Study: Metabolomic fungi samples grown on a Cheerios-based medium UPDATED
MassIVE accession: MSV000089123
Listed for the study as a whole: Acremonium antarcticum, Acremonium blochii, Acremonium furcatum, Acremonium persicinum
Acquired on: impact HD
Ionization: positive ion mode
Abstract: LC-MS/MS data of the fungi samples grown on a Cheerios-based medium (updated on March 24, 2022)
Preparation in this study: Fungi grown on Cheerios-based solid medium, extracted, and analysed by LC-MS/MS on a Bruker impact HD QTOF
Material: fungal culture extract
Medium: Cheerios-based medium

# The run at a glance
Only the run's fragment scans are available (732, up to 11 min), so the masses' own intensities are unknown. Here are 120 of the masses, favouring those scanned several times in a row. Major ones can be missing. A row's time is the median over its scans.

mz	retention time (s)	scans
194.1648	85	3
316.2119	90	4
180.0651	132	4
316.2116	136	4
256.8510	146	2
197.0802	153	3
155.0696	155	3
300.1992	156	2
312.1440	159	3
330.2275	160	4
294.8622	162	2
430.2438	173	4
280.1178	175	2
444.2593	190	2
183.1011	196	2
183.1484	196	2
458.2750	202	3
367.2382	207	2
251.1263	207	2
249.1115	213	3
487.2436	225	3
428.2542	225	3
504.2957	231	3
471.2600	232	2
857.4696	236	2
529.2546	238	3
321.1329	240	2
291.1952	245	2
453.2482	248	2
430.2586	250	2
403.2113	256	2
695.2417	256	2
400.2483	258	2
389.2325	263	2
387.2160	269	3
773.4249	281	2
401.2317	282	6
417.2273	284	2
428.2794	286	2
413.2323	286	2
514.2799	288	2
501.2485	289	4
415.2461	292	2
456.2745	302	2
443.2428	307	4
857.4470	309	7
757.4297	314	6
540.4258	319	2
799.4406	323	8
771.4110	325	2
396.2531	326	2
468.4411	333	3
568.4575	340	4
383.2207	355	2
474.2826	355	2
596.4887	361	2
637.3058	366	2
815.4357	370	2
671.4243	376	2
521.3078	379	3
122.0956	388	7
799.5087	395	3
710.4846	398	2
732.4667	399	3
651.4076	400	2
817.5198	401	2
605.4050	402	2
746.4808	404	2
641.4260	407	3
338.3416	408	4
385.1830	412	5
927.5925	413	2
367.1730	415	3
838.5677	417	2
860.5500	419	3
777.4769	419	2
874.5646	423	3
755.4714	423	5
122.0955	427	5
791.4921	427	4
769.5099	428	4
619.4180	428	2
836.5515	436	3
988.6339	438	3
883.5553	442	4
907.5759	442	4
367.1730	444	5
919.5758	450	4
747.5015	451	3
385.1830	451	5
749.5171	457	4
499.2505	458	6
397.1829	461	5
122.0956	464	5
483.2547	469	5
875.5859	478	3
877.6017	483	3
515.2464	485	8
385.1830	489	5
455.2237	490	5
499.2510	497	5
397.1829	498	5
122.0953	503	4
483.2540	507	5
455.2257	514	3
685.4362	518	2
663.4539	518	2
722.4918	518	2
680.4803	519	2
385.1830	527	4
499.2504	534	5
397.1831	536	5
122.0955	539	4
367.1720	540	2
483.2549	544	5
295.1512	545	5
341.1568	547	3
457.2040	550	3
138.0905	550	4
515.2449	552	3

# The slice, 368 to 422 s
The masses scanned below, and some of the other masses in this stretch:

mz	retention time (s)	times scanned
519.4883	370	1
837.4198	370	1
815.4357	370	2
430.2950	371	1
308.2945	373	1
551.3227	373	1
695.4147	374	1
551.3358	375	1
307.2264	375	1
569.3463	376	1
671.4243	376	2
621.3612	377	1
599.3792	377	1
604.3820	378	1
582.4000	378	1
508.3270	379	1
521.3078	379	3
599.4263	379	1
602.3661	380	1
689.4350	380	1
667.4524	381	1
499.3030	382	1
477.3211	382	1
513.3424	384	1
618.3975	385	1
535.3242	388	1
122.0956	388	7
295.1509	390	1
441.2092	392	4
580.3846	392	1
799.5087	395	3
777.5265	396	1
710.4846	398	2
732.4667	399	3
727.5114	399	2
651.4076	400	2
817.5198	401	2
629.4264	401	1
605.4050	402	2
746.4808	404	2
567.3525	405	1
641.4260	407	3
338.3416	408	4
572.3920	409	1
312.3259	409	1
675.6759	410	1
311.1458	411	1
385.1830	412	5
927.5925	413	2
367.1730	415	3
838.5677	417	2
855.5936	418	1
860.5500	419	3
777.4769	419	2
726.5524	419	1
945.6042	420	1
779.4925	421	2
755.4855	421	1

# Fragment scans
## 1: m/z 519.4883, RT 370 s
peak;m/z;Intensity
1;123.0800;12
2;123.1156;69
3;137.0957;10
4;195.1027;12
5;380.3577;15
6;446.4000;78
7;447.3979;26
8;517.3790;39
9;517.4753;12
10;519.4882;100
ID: C33H63N2O2+; most likely C33H62N2O2 as [M+H]+. No structure assigned. A better scan would help confirm this.
Chance of each structure for C33H62N2O2 [M+H]+: 13% CCCCCCCCCCCCCCCCCCCCC1CC(=O)N(C2CC(C)(C)NC(C)(C)C2)C1=O (in silico); 87% none of these
Annotated peaks: m/z 519.4882 C33H63N2O2+ precursor; m/z 446.4000 C29H52NO2+; m/z 137.0957 C9H13O+; m/z 123.1156 C9H15+

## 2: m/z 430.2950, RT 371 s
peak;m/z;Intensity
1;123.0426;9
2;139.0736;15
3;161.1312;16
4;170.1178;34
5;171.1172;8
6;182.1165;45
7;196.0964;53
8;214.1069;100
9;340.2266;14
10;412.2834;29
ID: Level 3: C26H39NO4 | [M+H]+ | c1(O)c(C(=O)C2C3C(C)CC(C)CC3C=CC2C2(C)OC2C)c(O)n(C)c1C(C)CC or isomer.
Annotated peaks: m/z 412.2834 C26H38NO3+; m/z 340.2266 C22H30NO2+; m/z 214.1069 C10H16NO4+; m/z 196.0964 C10H14NO3+; m/z 182.1165 C10H16NO2+; m/z 171.1172 C13H15+; m/z 170.1178 C9H16NO2+; m/z 161.1312 C12H17+

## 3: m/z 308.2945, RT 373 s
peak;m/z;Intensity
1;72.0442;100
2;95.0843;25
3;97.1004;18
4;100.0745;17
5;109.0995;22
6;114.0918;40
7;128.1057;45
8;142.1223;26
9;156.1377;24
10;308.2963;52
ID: A weak lead: FA 18:2 amide of dimethylamine, C20H37NO, [M+H]+.
Annotated peaks: m/z 308.2963 C20H38NO+ precursor; m/z 156.1377 C9H18NO+; m/z 142.1223 C8H16NO+; m/z 128.1057 C7H14NO+; m/z 114.0918 C6H12NO+; m/z 100.0745 C5H10NO+; m/z 97.1004 C7H13+; m/z 95.0843 C7H11+; m/z 72.0442 C3H6NO+

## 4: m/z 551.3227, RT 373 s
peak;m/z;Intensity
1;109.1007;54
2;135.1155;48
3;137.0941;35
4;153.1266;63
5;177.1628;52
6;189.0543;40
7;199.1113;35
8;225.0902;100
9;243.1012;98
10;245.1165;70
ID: Ion formula probably C30H47O9+.
Annotated peaks: m/z 245.1165 C15H17O3+; m/z 243.1012 C15H15O3+; m/z 225.0902 C15H13O2+; m/z 199.1113 C14H15O+; m/z 189.0543 C11H9O3+; m/z 177.1628 C13H21+; m/z 153.1266 C10H17O+; m/z 135.1155 C10H15+; m/z 109.1007 C8H13+

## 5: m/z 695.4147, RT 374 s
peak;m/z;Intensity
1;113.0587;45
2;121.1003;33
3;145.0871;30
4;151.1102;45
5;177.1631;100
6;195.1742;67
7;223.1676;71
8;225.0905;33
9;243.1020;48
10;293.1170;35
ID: Composition C41H59O9+; not identified further.
Annotated peaks: m/z 293.1170 C19H17O3+; m/z 243.1020 C15H15O3+; m/z 225.0905 C15H13O2+; m/z 223.1676 C14H23O2+; m/z 195.1742 C13H23O+; m/z 177.1631 C13H21+; m/z 151.1102 C10H15O+; m/z 121.1003 C9H13+; m/z 113.0587 C6H9O2+

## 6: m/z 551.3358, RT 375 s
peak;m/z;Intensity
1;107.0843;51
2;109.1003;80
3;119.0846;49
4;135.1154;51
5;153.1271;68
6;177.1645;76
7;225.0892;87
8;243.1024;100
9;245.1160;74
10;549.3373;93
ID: C34H47O6+; most likely C34H46O6 as [M+H]+. No structure assigned.
Annotated peaks: m/z 245.1160 C15H17O3+; m/z 243.1024 C15H15O3+; m/z 225.0892 C15H13O2+; m/z 177.1645 C13H21+; m/z 153.1271 C10H17O+; m/z 135.1154 C10H15+; m/z 119.0846 C9H11+; m/z 109.1003 C8H13+; m/z 107.0843 C8H11+

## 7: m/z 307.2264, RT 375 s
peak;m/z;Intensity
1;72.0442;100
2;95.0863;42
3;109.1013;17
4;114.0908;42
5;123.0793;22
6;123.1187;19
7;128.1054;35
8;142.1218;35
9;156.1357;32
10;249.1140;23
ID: By mass alone: 109.1013 C8H13+, 95.0863 C7H11+, 72.0442 C3H6NO+.

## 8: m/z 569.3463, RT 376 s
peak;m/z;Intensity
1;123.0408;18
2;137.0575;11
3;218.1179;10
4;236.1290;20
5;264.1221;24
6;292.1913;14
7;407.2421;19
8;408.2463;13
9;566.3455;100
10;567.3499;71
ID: Ion formula probably C34H49O7+. This ion alone may not settle the call. Some main peaks are unassigned, so the spectrum may be mixed.

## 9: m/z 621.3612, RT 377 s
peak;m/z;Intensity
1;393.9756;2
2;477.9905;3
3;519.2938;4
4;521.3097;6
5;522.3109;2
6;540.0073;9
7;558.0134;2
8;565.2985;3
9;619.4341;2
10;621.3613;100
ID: Mass differences fit C4H8 to 565.2985.

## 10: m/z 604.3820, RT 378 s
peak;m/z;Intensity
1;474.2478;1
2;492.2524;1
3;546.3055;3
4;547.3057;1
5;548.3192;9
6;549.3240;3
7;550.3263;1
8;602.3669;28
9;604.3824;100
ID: Mass differences fit C4H8 to 548.3192. Ranked ion formulas (unconfirmed): C32H55NNaO8+ 0.26.

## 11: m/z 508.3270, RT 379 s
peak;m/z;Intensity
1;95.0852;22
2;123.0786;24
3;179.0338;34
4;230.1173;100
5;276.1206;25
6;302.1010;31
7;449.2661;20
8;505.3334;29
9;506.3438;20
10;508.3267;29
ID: Ion formula probably C28H46NO7+. A better scan would help confirm this.

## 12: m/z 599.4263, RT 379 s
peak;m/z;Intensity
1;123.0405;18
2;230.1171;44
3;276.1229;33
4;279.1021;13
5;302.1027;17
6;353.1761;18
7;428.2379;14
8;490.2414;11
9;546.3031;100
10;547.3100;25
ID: No annotation.

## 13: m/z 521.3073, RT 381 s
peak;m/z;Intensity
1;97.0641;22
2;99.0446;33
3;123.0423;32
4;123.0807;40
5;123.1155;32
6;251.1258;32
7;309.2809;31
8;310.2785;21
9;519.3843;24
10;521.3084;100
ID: C27H46NaO8+; most likely C27H46O8 as [M+Na]+. No structure assigned. A better scan would help confirm this.
Annotated peaks: m/z 521.3084 C27H46NaO8+ precursor; m/z 123.1155 C9H15+; m/z 99.0446 C5H7O2+; m/z 97.0641 C6H9O+

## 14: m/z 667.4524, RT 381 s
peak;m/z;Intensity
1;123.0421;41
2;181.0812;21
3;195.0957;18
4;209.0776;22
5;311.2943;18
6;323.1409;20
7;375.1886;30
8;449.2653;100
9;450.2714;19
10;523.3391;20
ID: Not annotated.

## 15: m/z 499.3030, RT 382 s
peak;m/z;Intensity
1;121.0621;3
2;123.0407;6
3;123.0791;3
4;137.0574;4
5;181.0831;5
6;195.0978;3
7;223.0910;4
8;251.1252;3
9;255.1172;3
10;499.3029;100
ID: Ion formula probably C28H44NaO6+. A better scan would help confirm this.
Annotated peaks: m/z 499.3029 C28H44NaO6+ precursor; m/z 255.1172 C20H15+; m/z 195.0978 C9H16NaO3+; m/z 181.0831 C8H14NaO3+; m/z 137.0574 C6H10NaO2+; m/z 121.0621 C6H10NaO+

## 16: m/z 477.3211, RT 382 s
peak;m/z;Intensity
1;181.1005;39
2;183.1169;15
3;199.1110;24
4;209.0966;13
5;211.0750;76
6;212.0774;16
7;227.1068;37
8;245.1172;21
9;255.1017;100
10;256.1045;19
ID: C28H45O6+; most likely C28H44O6 as [M+H]+. No structure assigned.
Annotated peaks: m/z 255.1017 C16H15O3+; m/z 245.1172 C15H17O3+; m/z 227.1068 C15H15O2+; m/z 211.0750 C14H11O2+; m/z 209.0966 C15H13O+; m/z 199.1110 C14H15O+; m/z 183.1169 C14H15+; m/z 181.1005 C14H13+

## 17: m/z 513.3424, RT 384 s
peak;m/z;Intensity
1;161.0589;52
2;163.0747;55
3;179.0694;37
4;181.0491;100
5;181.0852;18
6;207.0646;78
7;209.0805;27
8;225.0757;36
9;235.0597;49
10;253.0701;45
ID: C28H49O8+; most likely C28H48O8 as [M+H]+. No structure assigned.
Annotated peaks: m/z 253.0701 C12H13O6+; m/z 235.0597 C12H11O5+; m/z 225.0757 C11H13O5+; m/z 209.0805 C11H13O4+; m/z 207.0646 C11H11O4+; m/z 181.0852 C10H13O3+; m/z 181.0491 C9H9O4+; m/z 179.0694 C10H11O3+; m/z 163.0747 C10H11O2+; m/z 161.0589 C10H9O2+

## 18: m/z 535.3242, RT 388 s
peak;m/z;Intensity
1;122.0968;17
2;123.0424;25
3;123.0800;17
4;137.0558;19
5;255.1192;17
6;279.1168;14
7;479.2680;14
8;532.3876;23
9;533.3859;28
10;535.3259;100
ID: Comes out with scan 17, and together they fit one molecule, C28H48O8, as [M+H]+ there and [M+Na]+ here. The ion is then C28H48NaO8+.
Annotated peaks: m/z 535.3259 C28H48NaO8+ precursor; m/z 255.1192 C11H20NaO5+; m/z 137.0558 C6H10NaO2+

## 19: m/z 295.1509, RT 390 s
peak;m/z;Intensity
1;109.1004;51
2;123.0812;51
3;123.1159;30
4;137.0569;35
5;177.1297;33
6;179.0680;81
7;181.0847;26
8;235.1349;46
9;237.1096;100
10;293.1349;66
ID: By mass alone: 109.1004 C8H13+.

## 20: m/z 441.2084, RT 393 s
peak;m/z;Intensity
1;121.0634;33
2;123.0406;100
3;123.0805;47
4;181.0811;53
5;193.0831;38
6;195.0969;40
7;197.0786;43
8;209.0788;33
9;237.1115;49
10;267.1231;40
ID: C20H34NaO9+; most likely C20H34O9 as [M+Na]+. No structure assigned. A better scan would help confirm this.
Annotated peaks: m/z 267.1231 C14H19O5+; m/z 237.1115 C13H17O4+; m/z 197.0786 C8H14NaO4+; m/z 193.0831 C9H14NaO3+; m/z 121.0634 C8H9O+

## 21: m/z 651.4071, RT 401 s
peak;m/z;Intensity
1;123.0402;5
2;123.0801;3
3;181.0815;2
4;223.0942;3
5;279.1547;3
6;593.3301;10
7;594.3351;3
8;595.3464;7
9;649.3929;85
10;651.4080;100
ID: Ranked ion formulas (unconfirmed): C34H60NaO10+ 0.11.

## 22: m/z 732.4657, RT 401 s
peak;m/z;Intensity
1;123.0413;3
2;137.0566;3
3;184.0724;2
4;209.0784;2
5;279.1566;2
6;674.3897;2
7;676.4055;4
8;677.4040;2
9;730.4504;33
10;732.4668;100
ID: Ranked ion formulas (unconfirmed): C39H67NNaO10+ 0.12.

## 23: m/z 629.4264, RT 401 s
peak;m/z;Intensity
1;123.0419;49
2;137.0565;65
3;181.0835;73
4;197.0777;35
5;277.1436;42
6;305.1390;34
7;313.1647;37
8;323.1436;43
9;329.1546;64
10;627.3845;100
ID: No annotation.

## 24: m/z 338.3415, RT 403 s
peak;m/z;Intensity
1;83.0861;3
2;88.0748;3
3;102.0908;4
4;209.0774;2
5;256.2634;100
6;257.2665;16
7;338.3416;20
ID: Likely N-cyclohexylhexadecanamide, CCCCCCCCCCCCCCCC(=O)NC1CCCCC1 or a close isomer (C22H43NO, [M+H]+). Likely class: Fatty Acyls.
Annotated peaks: m/z 338.3416 C22H44NO+ precursor; m/z 256.2634 C16H34NO+

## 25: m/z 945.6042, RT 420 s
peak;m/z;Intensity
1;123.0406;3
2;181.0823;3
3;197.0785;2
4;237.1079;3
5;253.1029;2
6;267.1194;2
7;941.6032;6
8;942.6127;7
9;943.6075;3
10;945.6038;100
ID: Unknown.

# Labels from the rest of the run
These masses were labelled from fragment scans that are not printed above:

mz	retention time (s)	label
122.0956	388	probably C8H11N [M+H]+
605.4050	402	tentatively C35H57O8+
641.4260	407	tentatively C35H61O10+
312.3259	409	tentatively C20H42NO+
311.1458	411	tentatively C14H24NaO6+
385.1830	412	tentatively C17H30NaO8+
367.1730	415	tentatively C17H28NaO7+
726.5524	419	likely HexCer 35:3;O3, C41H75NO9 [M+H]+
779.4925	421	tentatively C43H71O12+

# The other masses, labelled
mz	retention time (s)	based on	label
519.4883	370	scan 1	probably C33H62N2O2 [M+H]+
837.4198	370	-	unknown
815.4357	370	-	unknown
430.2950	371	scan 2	tentatively CCC(C)c1c(O)c(C(=O)C2C3C(C)CC(C)CC3C=CC2C2(C)OC2C)c(O)n1C or an isomer, C26H39NO4 [M+H]+
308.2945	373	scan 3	tentatively FA 18:2 amide of dimethylamine, C20H37NO [M+H]+
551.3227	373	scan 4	tentatively C30H47O9+
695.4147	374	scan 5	C41H59O9+
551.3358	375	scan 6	probably C34H46O6 [M+H]+
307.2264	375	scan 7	unknown
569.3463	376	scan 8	tentatively C34H49O7+ (the spectrum may be mixed)
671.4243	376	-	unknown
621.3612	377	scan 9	unknown
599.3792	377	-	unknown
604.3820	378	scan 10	unknown
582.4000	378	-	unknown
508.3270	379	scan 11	tentatively C28H46NO7+
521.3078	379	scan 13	probably C27H46O8 [M+Na]+
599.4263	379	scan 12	unknown
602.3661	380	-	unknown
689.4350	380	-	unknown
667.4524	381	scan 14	unknown
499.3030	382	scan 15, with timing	probably [M+Na]+ of the molecule that gives 477.3211 (C28H44O6)
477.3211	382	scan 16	probably C28H44O6 [M+H]+
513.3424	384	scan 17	probably C28H48O8 [M+H]+
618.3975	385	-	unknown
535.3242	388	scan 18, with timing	probably [M+Na]+ of the molecule that gives 513.3424 (C28H48O8)
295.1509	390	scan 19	unknown
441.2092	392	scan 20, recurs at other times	probably C20H34O9 [M+Na]+ (perhaps background, or a peak's tail)
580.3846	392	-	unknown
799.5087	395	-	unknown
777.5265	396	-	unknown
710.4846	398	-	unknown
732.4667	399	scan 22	unknown
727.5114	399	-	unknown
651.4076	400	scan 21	unknown
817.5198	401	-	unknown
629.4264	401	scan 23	unknown
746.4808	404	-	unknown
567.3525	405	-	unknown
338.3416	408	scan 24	likely N-cyclohexylhexadecanamide or an isomer, C22H43NO [M+H]+, usually a lab contaminant
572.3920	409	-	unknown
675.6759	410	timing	probably [2M+H]+ of the molecule that gives 338.3416 (likely N-cyclohexylhexadecanamide or an isomer), usually a lab contaminant
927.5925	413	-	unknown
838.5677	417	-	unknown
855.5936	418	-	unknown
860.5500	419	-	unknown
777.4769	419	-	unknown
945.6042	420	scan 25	unknown
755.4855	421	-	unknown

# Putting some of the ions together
- At 382 s, 2 masses probably come from one molecule, C28H44O6: 477.3211 [M+H]+ and 499.3030 [M+Na]+.
- At 384 s, 2 masses probably come from one molecule, C28H48O8: 513.3424 [M+H]+ and 535.3242 [M+Na]+.
- At 408 s, 2 masses probably come from one molecule, likely N-cyclohexylhexadecanamide or an isomer (C22H43NO), usually a lab contaminant: 338.3416 [M+H]+ and 675.6759 [2M+H]+.